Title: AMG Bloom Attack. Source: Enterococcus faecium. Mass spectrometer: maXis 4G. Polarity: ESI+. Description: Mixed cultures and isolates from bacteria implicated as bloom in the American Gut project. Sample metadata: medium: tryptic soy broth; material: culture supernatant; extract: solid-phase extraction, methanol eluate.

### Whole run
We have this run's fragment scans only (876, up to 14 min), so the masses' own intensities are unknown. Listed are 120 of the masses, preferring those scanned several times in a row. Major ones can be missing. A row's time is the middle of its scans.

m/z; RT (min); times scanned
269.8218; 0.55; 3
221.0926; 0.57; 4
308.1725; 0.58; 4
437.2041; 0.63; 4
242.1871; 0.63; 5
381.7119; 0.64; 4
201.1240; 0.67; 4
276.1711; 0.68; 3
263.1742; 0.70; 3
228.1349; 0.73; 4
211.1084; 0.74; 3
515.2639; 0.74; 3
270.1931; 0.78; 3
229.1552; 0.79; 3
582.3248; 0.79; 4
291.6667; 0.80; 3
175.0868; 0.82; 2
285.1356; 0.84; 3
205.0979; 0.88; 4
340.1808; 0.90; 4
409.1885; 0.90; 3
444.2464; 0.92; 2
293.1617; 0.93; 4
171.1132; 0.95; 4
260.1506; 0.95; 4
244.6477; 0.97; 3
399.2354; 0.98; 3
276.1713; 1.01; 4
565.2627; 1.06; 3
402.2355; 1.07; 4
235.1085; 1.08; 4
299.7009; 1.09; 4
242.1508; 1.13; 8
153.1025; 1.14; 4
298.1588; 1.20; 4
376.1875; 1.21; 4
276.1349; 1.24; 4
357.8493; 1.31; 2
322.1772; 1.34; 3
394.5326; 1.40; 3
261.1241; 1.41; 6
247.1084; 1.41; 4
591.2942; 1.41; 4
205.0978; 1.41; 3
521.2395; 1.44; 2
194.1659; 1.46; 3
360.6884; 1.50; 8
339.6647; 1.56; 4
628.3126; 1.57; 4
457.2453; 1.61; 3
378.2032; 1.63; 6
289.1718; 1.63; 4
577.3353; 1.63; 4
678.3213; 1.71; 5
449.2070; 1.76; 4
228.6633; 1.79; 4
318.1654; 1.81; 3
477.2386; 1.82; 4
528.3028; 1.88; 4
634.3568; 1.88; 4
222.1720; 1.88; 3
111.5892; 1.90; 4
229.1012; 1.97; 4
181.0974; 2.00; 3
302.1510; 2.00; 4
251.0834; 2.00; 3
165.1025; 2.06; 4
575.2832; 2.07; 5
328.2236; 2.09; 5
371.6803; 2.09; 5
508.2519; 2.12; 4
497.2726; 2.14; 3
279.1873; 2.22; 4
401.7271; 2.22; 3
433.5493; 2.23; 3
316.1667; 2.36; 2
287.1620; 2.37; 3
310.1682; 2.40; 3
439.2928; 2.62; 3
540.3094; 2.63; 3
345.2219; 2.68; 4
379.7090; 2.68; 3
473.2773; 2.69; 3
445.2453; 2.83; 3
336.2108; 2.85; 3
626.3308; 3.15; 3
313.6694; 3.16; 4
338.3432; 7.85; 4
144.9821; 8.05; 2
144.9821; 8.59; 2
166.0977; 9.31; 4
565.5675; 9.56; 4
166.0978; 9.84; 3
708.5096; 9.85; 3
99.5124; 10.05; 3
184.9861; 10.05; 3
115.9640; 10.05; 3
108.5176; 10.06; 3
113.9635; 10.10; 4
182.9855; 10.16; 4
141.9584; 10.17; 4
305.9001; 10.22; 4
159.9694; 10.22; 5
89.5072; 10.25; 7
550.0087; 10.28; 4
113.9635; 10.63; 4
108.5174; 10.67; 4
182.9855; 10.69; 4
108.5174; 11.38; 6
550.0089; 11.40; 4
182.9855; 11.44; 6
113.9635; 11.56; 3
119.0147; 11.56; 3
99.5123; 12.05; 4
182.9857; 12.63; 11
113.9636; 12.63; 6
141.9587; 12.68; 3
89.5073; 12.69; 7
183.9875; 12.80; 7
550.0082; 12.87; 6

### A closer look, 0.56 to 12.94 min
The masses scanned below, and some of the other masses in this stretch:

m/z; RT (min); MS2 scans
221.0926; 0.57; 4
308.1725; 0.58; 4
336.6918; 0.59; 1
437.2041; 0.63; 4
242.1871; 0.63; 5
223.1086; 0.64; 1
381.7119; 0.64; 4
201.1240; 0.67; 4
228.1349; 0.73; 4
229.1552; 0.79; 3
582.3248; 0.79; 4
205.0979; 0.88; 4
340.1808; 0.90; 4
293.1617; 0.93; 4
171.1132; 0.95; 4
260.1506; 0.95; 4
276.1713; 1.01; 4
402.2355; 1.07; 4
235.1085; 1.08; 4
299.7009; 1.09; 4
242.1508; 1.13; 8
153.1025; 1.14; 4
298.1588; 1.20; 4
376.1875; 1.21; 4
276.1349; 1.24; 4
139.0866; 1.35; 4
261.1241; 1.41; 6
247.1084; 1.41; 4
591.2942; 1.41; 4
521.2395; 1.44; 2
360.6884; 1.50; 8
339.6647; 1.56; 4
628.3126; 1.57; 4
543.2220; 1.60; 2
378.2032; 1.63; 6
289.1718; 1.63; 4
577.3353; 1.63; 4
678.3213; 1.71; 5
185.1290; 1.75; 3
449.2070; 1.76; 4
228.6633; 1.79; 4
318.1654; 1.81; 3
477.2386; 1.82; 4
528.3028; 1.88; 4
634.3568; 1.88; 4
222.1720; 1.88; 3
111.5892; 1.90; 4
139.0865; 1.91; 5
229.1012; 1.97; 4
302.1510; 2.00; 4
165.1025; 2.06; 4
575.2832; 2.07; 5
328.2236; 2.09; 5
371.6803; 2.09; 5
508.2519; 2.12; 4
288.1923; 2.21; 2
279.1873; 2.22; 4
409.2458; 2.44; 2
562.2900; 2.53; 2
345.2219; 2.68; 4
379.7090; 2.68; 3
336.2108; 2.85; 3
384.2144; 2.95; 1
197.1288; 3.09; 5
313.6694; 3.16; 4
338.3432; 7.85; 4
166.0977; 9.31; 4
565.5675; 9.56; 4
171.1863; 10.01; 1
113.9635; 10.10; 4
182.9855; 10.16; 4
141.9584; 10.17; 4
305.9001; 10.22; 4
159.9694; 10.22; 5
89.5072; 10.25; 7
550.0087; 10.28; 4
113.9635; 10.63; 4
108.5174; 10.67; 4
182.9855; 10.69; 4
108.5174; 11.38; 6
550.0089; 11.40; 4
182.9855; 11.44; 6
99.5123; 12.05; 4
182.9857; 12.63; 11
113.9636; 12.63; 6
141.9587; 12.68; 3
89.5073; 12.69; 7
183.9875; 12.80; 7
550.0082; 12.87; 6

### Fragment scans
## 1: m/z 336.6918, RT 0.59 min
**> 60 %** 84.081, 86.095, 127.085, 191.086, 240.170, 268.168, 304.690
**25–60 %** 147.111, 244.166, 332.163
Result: Low-mass fragments fit 86.095 C5H12N+, 84.081 C5H10N+. Possible markers: 86.095 (leucine or isoleucine immonium), 84.081 (lysine or pipecolate immonium). No formula scored well. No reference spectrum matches.

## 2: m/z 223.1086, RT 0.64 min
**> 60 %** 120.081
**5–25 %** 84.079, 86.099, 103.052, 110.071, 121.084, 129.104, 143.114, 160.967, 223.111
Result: Likely formula C11H14N2O3 ([M+H]+, ion C11H15N2O3+). Likely class: Carboxylic acids and derivatives.
Peak assignments: 120.081: C8H10N+ (C3H5NO3 lost); 84.079: C5H10N+ (C6H5NO3 lost)

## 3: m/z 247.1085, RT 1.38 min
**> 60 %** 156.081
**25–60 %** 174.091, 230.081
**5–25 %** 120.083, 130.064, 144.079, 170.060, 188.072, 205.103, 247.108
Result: The ion is C13H15N2O3+.
Peak assignments: 247.108: C13H15N2O3+ precursor; 230.081: C13H12NO3+ (NH3 lost); 188.072: C11H10NO2+ (C2H5NO lost); 174.091: C11H12NO+ (C2H3NO2 lost); 170.060: C11H8NO+ (C2H7NO2 lost); 156.081: C11H10N+ (C2H5NO3 lost); 130.064: C9H8N+ (C4H7NO3 lost)

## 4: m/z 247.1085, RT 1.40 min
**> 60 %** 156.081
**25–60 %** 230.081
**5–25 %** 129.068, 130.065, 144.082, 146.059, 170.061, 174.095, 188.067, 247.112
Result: The ion is C13H15N2O3+.
Peak assignments: 230.081: C13H12NO3+ (NH3 lost); 170.061: C11H8NO+ (C2H7NO2 lost); 156.081: C11H10N+ (C2H5NO3 lost); 146.059: C9H8NO+ (C4H7NO2 lost); 144.082: C10H10N+ (C3H5NO3 lost); 130.065: C9H8N+ (C4H7NO3 lost); 129.068: C10H9+ (C3H6N2O3 lost)

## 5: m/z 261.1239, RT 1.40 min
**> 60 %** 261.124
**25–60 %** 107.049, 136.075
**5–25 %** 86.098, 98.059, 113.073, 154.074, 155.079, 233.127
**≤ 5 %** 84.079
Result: The ion is C14H17N2O3+. May be an in-source fragment.
Peak assignments: 261.124: C14H17N2O3+ precursor; 233.127: C13H17N2O2+ (CO lost); 136.075: C8H10NO+ (C6H7NO2 lost); 107.049: C7H7O+ (C7H10N2O2 lost); 98.059: C5H8NO+ (C9H9NO2 lost)

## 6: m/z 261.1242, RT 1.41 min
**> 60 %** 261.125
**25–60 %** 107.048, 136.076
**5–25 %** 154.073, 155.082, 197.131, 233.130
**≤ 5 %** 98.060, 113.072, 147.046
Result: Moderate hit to cyclo(tyrosyl-prolyl), O=C1C(Cc2ccc(O)cc2)N=C(O)C2CCCN12; C14H16N2O3 as [M+H]+. The formula is firmer than the structure.
Peak assignments: 261.125: C14H17N2O3+ precursor; 155.082: C7H11N2O2+ (C7H6O lost); 136.076: C8H10NO+ (C6H7NO2 lost); 113.072: C5H9N2O+ (C9H8O2 lost); 107.048: C7H7O+ (C7H10N2O2 lost); 98.060: C5H8NO+ (C9H9NO2 lost)

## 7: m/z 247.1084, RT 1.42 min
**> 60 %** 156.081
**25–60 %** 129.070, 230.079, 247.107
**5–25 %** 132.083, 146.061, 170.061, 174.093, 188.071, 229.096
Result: The ion is C13H15N2O3+.
Peak assignments: 247.107: C13H15N2O3+ precursor; 230.079: C13H12NO3+ (NH3 lost); 229.096: C13H13N2O2+ (H2O lost); 188.071: C11H10NO2+ (C2H5NO lost); 174.093: C11H12NO+ (C2H3NO2 lost); 170.061: C11H8NO+ (C2H7NO2 lost); 156.081: C11H10N+ (C2H5NO3 lost); 146.061: C9H8NO+ (C4H7NO2 lost); 129.070: C10H9+ (C3H6N2O3 lost)

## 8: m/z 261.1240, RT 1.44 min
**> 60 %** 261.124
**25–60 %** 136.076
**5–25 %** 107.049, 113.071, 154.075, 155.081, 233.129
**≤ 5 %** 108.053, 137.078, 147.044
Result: [M+H]+, C14H16N2O3, C1(=O)C(Cc2ccc(O)cc2)N=C(O)C2CCCN12, cyclo(tyrosyl-prolyl) [level 2] Regioisomers cannot be ruled out by MS2.
Peak assignments: 261.124: C14H17N2O3+ precursor; 233.129: C13H17N2O2+ (CO lost); 155.081: C7H11N2O2+ from *C1N=C(O)C2CCCN2C1=O; 147.044: C9H7O2+ (C5H10N2O lost); 136.076: C8H10NO+ tyrosine immonium; 113.071: C5H9N2O+ (C9H8O2 lost); 107.049: C7H7O+ hydroxybenzyl

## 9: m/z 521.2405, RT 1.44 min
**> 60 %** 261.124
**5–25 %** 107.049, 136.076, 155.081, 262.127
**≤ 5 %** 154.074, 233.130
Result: Comes out with scan 8, and together they fit one molecule, C14H16N2O3, as [M+H]+ there and [2M+H]+ here. So this ion is probably C28H33N4O6+.
Peak assignments: 155.081: C7H11N2O2+; 136.076: C8H10NO+; 107.049: C7H7O+

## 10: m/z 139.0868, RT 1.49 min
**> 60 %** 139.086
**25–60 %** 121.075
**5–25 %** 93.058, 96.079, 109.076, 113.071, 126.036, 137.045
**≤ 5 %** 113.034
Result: The ion is C7H11N2O+.
Possible structures for C7H10N2O [M+H]+ (probability): 4-(hydroxymethyl)phenylhydrazine, NNc1ccc(CO)cc1, p=27%; 5,6-dihydro-4H-pyrrolo[2,1-e]pyrazol-3-ylmethanol, OCc1cnn2c1CCC2, p=4%; 3-(2-methyl-1H-imidazol-5-yl)prop-2-en-1-ol, Cc1ncc(C=CCO)[nH]1, p=3%; not listed, p=66%
Peak assignments: 139.086: C7H11N2O+ precursor; 121.075: C7H9N2+ (H2O lost); 113.071: C5H9N2O+ (C2H2 lost); 109.076: C6H9N2+ (CH2O lost); 96.079: C6H10N+ (HNCO lost)

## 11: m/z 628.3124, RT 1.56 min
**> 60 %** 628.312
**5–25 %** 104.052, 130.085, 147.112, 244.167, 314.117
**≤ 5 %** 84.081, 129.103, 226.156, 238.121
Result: Likely formula C27H45N7O8S ([M+H]+, ion C27H46N7O8S+).
Possible structures for C27H45N7O8S [M+H]+ (probability): CSCCC(NC(=O)C(C)NC(=O)C1CCC(=O)N1)C(=O)NC(C)C(=O)N1CCCC1C(=O)NC(CCCCN)C(=O)O (in silico), p=20%; not listed, p=80%
Peak assignments: 628.312: C27H46N7O8S+ precursor; 226.156: C11H20N3O2+; 147.112: C6H15N2O2+; 130.085: C6H12NO2+; 129.103: C6H13N2O+; 104.052: C4H10NS+; 84.081: C5H10N+

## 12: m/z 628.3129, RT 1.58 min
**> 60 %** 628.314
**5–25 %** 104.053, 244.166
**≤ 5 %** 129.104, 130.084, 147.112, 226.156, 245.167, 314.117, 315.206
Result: Likely formula C27H45N7O8S ([M+H]+, ion C27H46N7O8S+).
Possible structures for C27H45N7O8S [M+H]+ (probability): CSCCC(NC(=O)C(C)NC(=O)C1CCC(=O)N1)C(=O)NC(C)C(=O)N1CCCC1C(=O)NC(CCCCN)C(=O)O (in silico), p=20%; not listed, p=80%
Peak assignments: 628.314: C27H46N7O8S+ precursor; 244.166: C11H22N3O3+; 226.156: C11H20N3O2+; 147.112: C6H15N2O2+; 104.053: C4H10NS+

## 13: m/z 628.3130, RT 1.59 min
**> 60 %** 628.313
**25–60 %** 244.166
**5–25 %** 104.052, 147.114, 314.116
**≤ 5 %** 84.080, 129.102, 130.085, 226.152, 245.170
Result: Likely formula C27H45N7O8S ([M+H]+, ion C27H46N7O8S+). Likely class: Polypeptides.
Possible structures for C27H45N7O8S [M+H]+ (probability): CSCCC(NC(=O)C(C)NC(=O)C1CCC(=O)N1)C(=O)NC(C)C(=O)N1CCCC1C(=O)NC(CCCCN)C(=O)O (in silico), p=20%; not listed, p=80%
Peak assignments: 628.313: C27H46N7O8S+ precursor; 244.166: C11H22N3O3+; 147.114: C6H15N2O2+; 130.085: C6H12NO2+; 129.102: C6H13N2O+; 104.052: C4H10NS+; 84.080: C5H10N+

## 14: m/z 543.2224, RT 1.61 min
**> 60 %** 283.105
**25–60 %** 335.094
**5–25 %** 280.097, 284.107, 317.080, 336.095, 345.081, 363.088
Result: The ion is C28H32N4NaO6+.
Peak assignments: 363.088: C21H15O6+ (C7H17N4Na lost); 280.097: C17H14NO3+

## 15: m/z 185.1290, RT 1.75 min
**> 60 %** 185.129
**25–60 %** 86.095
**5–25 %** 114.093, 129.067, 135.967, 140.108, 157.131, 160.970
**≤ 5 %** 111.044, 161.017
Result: Likely formula C9H16N2O2 ([M+H]+, ion C9H17N2O2+).
Possible structures for C9H16N2O2 [M+H]+ (probability): 3-methyl-6-(2-methylpropyl)piperazine-2,5-dione, CC(C)CC1NC(=O)C(C)NC1=O, p=8%; 1,3-dimethyl-6-propylpiperazine-2,5-dione, CCCC1C(=O)NC(C)C(=O)N1C, p=3%; not listed, p=89%
Peak assignments: 185.129: C9H17N2O2+ precursor; 157.131: C8H17N2O+ (CO lost); 140.108: C8H14NO+ (CH3NO lost); 129.067: C5H9N2O2+ (C4H8 lost); 111.044: C6H7O2+ (C3H10N2 lost); 86.095: C5H12N+ (C4H5NO2 lost)

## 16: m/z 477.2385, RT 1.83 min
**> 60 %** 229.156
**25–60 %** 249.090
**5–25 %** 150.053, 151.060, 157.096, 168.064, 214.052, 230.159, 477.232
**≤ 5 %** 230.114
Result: The ion is C20H37N4O7S+.
Peak assignments: 477.232: C20H37N4O7S+ precursor; 229.156: C11H21N2O3+; 214.052: C9H12NO3S+; 168.064: C8H10NO3+; 157.096: C7H13N2O2+

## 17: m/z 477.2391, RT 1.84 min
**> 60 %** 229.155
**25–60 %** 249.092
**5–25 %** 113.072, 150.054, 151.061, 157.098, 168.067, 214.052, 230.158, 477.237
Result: Likely formula C20H36N4O7S ([M+H]+, ion C20H37N4O7S+). Likely class: Polypeptides.
Possible structures for C20H36N4O7S [M+H]+ (probability): CCC(C)C(NC(=O)C1CCCN1C(=O)C(CCS(C)=O)NC(=O)C(N)C(C)O)C(=O)O (in silico), p=8%; CC(C)CC(NC(=O)C1CCCN1C(=O)C(CCS(C)=O)NC(=O)C(N)C(C)O)C(=O)O (in silico), p=3%; not listed, p=89%
Peak assignments: 477.237: C20H37N4O7S+ precursor; 229.155: C11H21N2O3+; 214.052: C9H12NO3S+; 157.098: C7H13N2O2+; 150.054: C8H8NO2+

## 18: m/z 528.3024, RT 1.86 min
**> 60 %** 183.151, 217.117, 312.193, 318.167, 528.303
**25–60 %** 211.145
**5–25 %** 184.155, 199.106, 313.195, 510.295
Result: Likely formula C24H41N5O8 ([M+H]+, ion C24H42N5O8+).
Possible structures for C24H41N5O8 [M+H]+ (probability): CCC(C)C(NC(=O)C1CCCN1)C(=O)NC(C(=O)N1CCCC1C(=O)NC(C(=O)O)C(C)O)C(C)O (in silico), p=8%; CC(C)CC(NC(=O)C1CCCN1)C(=O)NC(C(=O)N1CCCC1C(=O)NC(C(=O)O)C(C)O)C(C)O (in silico), p=5%; not listed, p=87%
Peak assignments: 528.303: C24H42N5O8+ precursor; 510.295: C24H40N5O7+ (H2O lost); 312.193: C15H26N3O4+; 217.117: C9H17N2O4+; 211.145: C11H19N2O2+; 199.106: C9H15N2O3+

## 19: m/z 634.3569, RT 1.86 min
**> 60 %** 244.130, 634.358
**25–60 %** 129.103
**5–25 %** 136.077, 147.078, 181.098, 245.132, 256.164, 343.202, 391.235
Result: Likely formula C30H47N7O8 ([M+H]+, ion C30H48N7O8+). Likely class: Carboxylic acids and derivatives.
Possible structures for C30H47N7O8 [M+H]+ (probability): CC(C)C(NC(=O)C(CCCCN)NC(=O)C(N)Cc1ccc(O)cc1)C(=O)N1CCCC1C(=O)NC(CCC(N)=O)C(=O)O (in silico), p=12%; CC(C)C(NC(=O)C(Cc1ccc(O)cc1)NC(=O)C(N)CCCCN)C(=O)N1CCCC1C(=O)NC(CCC(N)=O)C(=O)O (in silico), p=3%; not listed, p=85%
Peak assignments: 634.358: C30H48N7O8+ precursor; 256.164: C12H22N3O3+; 181.098: C9H13N2O2+; 136.077: C8H10NO+; 129.103: C6H13N2O+

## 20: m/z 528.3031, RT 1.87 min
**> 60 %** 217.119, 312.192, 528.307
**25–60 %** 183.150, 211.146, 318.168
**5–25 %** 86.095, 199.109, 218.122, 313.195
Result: Likely formula C24H41N5O8 ([M+H]+, ion C24H42N5O8+). Likely class: Polypeptides.
Possible structures for C24H41N5O8 [M+H]+ (probability): CCC(C)C(NC(=O)C1CCCN1)C(=O)NC(C(=O)N1CCCC1C(=O)NC(C(=O)O)C(C)O)C(C)O (in silico), p=8%; CC(C)CC(NC(=O)C1CCCN1)C(=O)NC(C(=O)N1CCCC1C(=O)NC(C(=O)O)C(C)O)C(C)O (in silico), p=5%; not listed, p=87%
Peak assignments: 528.307: C24H42N5O8+ precursor; 312.192: C15H26N3O4+; 217.119: C9H17N2O4+; 211.146: C16H19+; 199.109: C9H15N2O3+; 183.150: C10H19N2O+; 86.095: C5H12N+

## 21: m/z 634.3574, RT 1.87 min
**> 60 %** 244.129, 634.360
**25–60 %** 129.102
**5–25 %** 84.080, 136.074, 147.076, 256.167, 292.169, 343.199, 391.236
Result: Likely formula C30H47N7O8 ([M+H]+, ion C30H48N7O8+).
Possible structures for C30H47N7O8 [M+H]+ (probability): CC(C)C(NC(=O)C(CCCCN)NC(=O)C(N)Cc1ccc(O)cc1)C(=O)N1CCCC1C(=O)NC(CCC(N)=O)C(=O)O (in silico), p=21%; CC(C)C(NC(=O)C(Cc1ccc(O)cc1)NC(=O)C(N)CCCCN)C(=O)N1CCCC1C(=O)NC(CCC(N)=O)C(=O)O (in silico), p=4%; not listed, p=75%
Peak assignments: 634.360: C30H48N7O8+ precursor; 292.169: C20H22NO+; 147.076: C5H11N2O3+; 129.102: C6H13N2O+; 84.080: C5H10N+

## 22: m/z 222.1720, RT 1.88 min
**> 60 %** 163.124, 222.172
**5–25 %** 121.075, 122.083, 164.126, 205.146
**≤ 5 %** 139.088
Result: Likely formula C11H19N5 ([M+H]+, ion C11H20N5+).
Peak assignments: 222.172: C11H20N5+ precursor; 205.146: C11H17N4+ (NH3 lost); 163.124: C10H15N2+ (CH5N3 lost); 121.075: C7H9N2+ (C4H11N3 lost)

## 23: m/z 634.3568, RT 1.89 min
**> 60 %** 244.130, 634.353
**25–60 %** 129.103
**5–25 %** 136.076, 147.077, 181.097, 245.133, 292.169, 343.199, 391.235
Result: Likely formula C30H47N7O8 ([M+H]+, ion C30H48N7O8+). Likely class: Carboxylic acids and derivatives.
Possible structures for C30H47N7O8 [M+H]+ (probability): CC(C)C(NC(=O)C(CCCCN)NC(=O)C(N)Cc1ccc(O)cc1)C(=O)N1CCCC1C(=O)NC(CCC(N)=O)C(=O)O (in silico), p=21%; CC(C)C(NC(=O)C(Cc1ccc(O)cc1)NC(=O)C(N)CCCCN)C(=O)N1CCCC1C(=O)NC(CCC(N)=O)C(=O)O (in silico), p=4%; not listed, p=75%
Peak assignments: 634.353: C30H48N7O8+ precursor; 292.169: C20H22NO+; 181.097: C9H13N2O2+; 147.077: C5H11N2O3+; 136.076: C8H10NO+; 129.103: C6H13N2O+

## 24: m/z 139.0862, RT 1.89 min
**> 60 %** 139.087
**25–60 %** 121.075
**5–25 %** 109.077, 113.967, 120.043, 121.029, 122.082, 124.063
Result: Likely formula C7H10N2O ([M+H]+, ion C7H11N2O+).
Possible structures for C7H10N2O [M+H]+ (probability): 5,6-diaminobicyclo[2.2.1]hepta-2,4-dien-1-ol, NC1=C2C=CC(O)(C2)C1N, p=5%; CCc1cncc(CO)n1 (in silico), p=5%; N-(6-imino-2-methylcyclohexa-1,3-dien-1-yl)hydroxylamine, CC1=C(NO)C(=N)CC=C1, p=5%; not listed, p=85%
Peak assignments: 139.087: C7H11N2O+ precursor; 121.075: C7H9N2+ (H2O lost); 109.077: C6H9N2+ (CH2O lost)

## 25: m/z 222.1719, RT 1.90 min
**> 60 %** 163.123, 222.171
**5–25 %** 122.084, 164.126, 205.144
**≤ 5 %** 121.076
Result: Likely formula C11H19N5 ([M+H]+, ion C11H20N5+).
Peak assignments: 222.171: C11H20N5+ precursor; 205.144: C11H17N4+ (NH3 lost); 163.123: C10H15N2+ (CH5N3 lost); 121.076: C7H9N2+ (C4H11N3 lost)

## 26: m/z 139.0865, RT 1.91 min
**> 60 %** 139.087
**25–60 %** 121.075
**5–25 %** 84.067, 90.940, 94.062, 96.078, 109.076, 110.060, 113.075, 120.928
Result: The ion is C7H11N2O+.
Peak assignments: 139.087: C7H11N2O+ precursor; 121.075: C7H9N2+ (H2O lost); 110.060: C6H8NO+ (CH3N lost); 109.076: C6H9N2+ (CH2O lost)

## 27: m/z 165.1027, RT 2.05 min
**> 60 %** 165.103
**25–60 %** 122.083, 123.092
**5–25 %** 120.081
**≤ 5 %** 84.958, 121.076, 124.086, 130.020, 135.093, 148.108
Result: Likely formula C9H12N2O ([M+H]+, ion C9H13N2O+). Likely class: Diazines.
Peak assignments: 165.103: C9H13N2O+ precursor; 123.092: C7H11N2+ (C2H2O lost); 121.076: C7H9N2+ (C2H4O lost); 120.081: C8H10N+ (CH3NO lost)

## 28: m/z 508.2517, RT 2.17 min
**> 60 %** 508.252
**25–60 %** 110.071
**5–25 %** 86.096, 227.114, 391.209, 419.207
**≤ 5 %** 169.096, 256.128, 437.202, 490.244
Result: Likely formula C22H33N7O7 ([M+H]+, ion C22H34N7O7+). Likely class: Polypeptides.
Possible structures for C22H33N7O7 [M+H]+ (probability): CCC(C)C(NC(=O)CNC(=O)C1CCC(=O)N1)C(=O)NC(Cc1cnc[nH]1)C(=O)NC(C)C(=O)O (in silico), p=21%; not listed, p=79%
Peak assignments: 508.252: C22H34N7O7+ precursor; 490.244: C22H32N7O6+ (H2O lost); 437.202: C20H29N4O7+ (C2H5N3 lost); 391.209: C18H27N6O4+ (C4H7NO3 lost); 227.114: C9H15N4O3+; 169.096: C8H13N2O2+; 110.071: C5H8N3+; 86.096: C5H12N+

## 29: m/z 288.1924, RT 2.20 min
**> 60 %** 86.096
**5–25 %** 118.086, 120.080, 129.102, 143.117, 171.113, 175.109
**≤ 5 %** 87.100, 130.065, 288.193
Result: Likely formula C13H25N3O4 ([M+H]+, ion C13H26N3O4+).
Possible structures for C13H25N3O4 [M+H]+ (probability): Gly-Val-Leu, CC(C)CC(NC(=O)C(NC(=O)CN)C(C)C)C(=O)O, p=10%; Gly-Leu-Val, CC(C)CC(NC(=O)CN)C(=O)NC(C(=O)O)C(C)C, p=8%; Leu-Gly-Val, CC(C)CC(N)C(=O)NCC(=O)NC(C(=O)O)C(C)C, p=7%; Gly-Ile-Val, CCC(C)C(NC(=O)CN)C(=O)NC(C(=O)O)C(C)C, p=6%; Gly-Val-Ile, CCC(C)C(NC(=O)C(NC(=O)CN)C(C)C)C(=O)O, p=5%; not listed, p=64%
Peak assignments: 288.193: C13H26N3O4+ precursor; 175.109: C7H15N2O3+ (C6H11NO lost); 171.113: C8H15N2O2+ (C5H11NO2 lost); 143.117: C7H15N2O+ (C6H11NO3 lost); 129.102: C6H13N2O+ (C7H13NO3 lost); 120.080: C8H10N+; 118.086: C5H12NO2+ (C8H14N2O2 lost); 86.096: C5H12N+

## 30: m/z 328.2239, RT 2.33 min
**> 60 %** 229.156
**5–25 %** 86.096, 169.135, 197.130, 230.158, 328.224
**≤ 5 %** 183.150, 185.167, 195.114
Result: Likely formula C16H29N3O4 ([M+H]+, ion C16H30N3O4+).
Possible structures for C16H29N3O4 [M+H]+ (probability): Diprotin B, CC(C)CC(NC(=O)C1CCCN1C(=O)C(N)C(C)C)C(=O)O, p=50%; CCC(C)C(NC(=O)C1CCCN1C(=O)C(N)C(C)C)C(=O)O, p=31%; not listed, p=19%
Peak assignments: 328.224: C16H30N3O4+ precursor; 229.156: C11H21N2O3+ (C5H9NO lost); 197.130: C10H17N2O2+ (C6H13NO2 lost); 195.114: C10H15N2O2+ (C6H15NO2 lost); 169.135: C9H17N2O+ (C7H13NO3 lost); 86.096: C5H12N+

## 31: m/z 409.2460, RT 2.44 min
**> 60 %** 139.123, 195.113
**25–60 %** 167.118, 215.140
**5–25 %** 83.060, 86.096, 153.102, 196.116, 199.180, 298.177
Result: Likely formula C20H32N4O5 ([M+H]+, ion C20H33N4O5+).
Possible structures for C20H32N4O5 [M+H]+ (probability): CC(C)C(NC(=O)C1CCCN1C(=O)C1CCCN1C(=O)C1CCCN1)C(=O)O (in silico), p=7%; CC(C)C(NC(=O)C1CCCN1C(=O)C1CCCN1)C(=O)N1CCCC1C(=O)O (in silico), p=5%; not listed, p=88%
Peak assignments: 215.140: C10H19N2O3+ (C10H14N2O2 lost); 199.180: C11H23N2O+; 195.113: C10H15N2O2+; 167.118: C9H15N2O+; 153.102: C8H13N2O+; 139.123: C8H15N2+; 86.096: C5H12N+; 83.060: C4H7N2+

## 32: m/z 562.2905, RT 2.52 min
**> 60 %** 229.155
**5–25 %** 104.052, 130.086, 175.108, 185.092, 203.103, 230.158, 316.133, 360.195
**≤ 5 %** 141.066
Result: Likely formula C24H43N5O8S ([M+H]+, ion C24H44N5O8S+).
Peak assignments: 316.133: C13H22N3O4S+; 229.155: C11H21N2O3+; 203.103: C8H15N2O4+; 185.092: C8H13N2O3+; 175.108: C7H15N2O3+; 130.086: C6H12NO2+; 104.052: C4H10NS+

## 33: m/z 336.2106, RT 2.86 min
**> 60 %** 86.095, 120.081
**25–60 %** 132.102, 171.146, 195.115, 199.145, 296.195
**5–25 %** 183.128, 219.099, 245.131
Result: Low-mass fragments fit 120.081 C8H10N+, 86.095 C5H12N+. Possible markers: 120.081 (phenylalanine immonium), 86.095 (leucine or isoleucine immonium). Candidate ion formulas, none certain: C19H31NO2P+, score 0.13. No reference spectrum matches.

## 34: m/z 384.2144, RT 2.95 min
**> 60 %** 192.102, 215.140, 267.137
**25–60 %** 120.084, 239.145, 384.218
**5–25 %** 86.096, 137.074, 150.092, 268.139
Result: Low-mass fragments fit 86.096 C5H12N+. Possible markers: 86.096 (leucine or isoleucine immonium). No formula scored well. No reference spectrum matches.

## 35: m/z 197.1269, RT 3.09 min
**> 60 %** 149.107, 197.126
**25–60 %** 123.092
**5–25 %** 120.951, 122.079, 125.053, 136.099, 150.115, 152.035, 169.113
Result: Likely formula C10H16N2O2 ([M+H]+, ion C10H17N2O2+). A better scan would help confirm this.
Peak assignments: 197.126: C10H17N2O2+ precursor; 149.107: C9H13N2+ (CH4O2 lost); 123.092: C7H11N2+ (C3H6O2 lost)

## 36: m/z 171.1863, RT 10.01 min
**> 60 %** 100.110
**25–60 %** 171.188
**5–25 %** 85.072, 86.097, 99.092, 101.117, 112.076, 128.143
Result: The ion is C10H23N2+. A better scan would help confirm this. Much of the strong signal is not assigned to this ion.

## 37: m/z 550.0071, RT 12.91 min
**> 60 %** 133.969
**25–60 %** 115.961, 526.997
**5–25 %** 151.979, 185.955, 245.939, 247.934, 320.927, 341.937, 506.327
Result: Reads as inorganic or metal-containing ion. A better scan would help confirm this.

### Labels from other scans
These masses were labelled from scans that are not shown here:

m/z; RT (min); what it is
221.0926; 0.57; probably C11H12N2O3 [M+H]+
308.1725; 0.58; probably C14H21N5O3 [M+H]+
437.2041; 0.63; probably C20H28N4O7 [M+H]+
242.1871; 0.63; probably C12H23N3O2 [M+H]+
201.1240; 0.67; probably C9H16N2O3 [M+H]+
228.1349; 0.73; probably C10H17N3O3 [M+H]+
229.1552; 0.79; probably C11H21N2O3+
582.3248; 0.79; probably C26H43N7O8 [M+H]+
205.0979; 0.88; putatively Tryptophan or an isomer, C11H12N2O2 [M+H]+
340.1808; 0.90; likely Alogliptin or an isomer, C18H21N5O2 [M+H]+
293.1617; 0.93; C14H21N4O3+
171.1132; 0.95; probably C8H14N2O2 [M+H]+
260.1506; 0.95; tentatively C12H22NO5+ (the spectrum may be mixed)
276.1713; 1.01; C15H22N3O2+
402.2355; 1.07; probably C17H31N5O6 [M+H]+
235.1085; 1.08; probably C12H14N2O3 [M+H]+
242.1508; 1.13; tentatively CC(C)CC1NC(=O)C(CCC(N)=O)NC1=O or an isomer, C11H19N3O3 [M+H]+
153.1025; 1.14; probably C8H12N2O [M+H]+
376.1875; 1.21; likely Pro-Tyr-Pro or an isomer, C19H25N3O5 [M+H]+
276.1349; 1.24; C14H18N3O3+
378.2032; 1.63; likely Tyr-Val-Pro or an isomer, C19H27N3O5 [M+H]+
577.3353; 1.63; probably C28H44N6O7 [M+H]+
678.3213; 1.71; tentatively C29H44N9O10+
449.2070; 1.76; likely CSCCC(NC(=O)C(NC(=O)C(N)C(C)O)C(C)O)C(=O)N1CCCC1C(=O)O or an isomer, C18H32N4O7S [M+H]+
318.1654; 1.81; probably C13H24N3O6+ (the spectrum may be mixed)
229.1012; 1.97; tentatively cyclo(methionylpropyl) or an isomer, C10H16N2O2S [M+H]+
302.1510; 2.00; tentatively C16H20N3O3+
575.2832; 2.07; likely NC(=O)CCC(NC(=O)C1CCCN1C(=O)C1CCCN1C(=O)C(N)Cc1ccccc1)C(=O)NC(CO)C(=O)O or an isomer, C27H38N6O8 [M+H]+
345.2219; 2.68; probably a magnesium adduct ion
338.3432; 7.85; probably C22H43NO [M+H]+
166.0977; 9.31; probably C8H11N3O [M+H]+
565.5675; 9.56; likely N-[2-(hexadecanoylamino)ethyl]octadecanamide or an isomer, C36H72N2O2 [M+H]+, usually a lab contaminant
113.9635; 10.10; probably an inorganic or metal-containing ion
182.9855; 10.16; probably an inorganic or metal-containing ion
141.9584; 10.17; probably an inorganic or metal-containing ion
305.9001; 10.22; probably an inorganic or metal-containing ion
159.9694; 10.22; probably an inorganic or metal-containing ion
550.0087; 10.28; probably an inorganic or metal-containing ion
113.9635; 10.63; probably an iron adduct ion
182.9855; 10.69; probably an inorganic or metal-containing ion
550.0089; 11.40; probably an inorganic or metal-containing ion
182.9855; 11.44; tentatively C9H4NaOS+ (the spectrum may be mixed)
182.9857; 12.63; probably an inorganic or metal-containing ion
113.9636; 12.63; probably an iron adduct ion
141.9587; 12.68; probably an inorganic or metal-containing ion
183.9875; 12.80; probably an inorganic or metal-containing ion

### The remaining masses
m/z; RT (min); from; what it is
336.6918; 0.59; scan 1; unassigned
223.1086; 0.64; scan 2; probably C11H14N2O3 [M+H]+
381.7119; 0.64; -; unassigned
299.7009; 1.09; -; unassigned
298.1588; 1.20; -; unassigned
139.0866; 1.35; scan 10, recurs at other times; C7H11N2O+ (perhaps background, or a peak's tail)
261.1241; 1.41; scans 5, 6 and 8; putatively cyclo(tyrosyl-prolyl), C14H16N2O3 [M+H]+
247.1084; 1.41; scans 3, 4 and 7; C13H15N2O3+
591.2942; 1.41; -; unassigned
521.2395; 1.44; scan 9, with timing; probably [2M+H]+ of the molecule that gives 261.1241 (putatively cyclo(tyrosyl-prolyl))
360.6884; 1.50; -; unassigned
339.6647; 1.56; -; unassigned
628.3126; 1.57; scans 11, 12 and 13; probably C27H45N7O8S [M+H]+
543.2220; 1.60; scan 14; C28H32N4NaO6+
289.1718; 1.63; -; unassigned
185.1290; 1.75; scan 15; probably C9H16N2O2 [M+H]+
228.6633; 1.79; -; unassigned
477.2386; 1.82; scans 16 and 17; probably C20H36N4O7S [M+H]+
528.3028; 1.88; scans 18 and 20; probably C24H41N5O8 [M+H]+
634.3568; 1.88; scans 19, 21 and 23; probably C30H47N7O8 [M+H]+
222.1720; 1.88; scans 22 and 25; probably C11H19N5 [M+H]+
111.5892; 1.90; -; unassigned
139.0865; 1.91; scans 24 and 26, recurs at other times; probably C7H10N2O [M+H]+ (perhaps background, or a peak's tail)
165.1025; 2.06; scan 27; probably C9H12N2O [M+H]+
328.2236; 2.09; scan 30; probably C16H29N3O4 [M+H]+
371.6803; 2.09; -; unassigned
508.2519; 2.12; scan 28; probably C22H33N7O7 [M+H]+
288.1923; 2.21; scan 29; probably C13H25N3O4 [M+H]+
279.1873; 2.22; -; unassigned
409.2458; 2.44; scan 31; probably C20H32N4O5 [M+H]+
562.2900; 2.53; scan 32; probably C24H43N5O8S [M+H]+
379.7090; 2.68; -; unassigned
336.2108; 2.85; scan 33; unassigned
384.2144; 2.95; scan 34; unassigned
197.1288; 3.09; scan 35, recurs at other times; probably C10H16N2O2 [M+H]+ (perhaps background, or a peak's tail)
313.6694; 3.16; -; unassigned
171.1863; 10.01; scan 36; probably C10H23N2+ (the spectrum may be mixed)
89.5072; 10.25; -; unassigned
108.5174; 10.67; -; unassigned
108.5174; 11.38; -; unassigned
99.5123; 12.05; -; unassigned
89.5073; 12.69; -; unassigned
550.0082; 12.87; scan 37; probably an inorganic or metal-containing ion

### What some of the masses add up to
- At 1.41 min, 2 masses probably come from one molecule, putatively cyclo(tyrosyl-prolyl) (C14H16N2O3): 261.1241 [M+H]+ and 521.2395 [2M+H]+.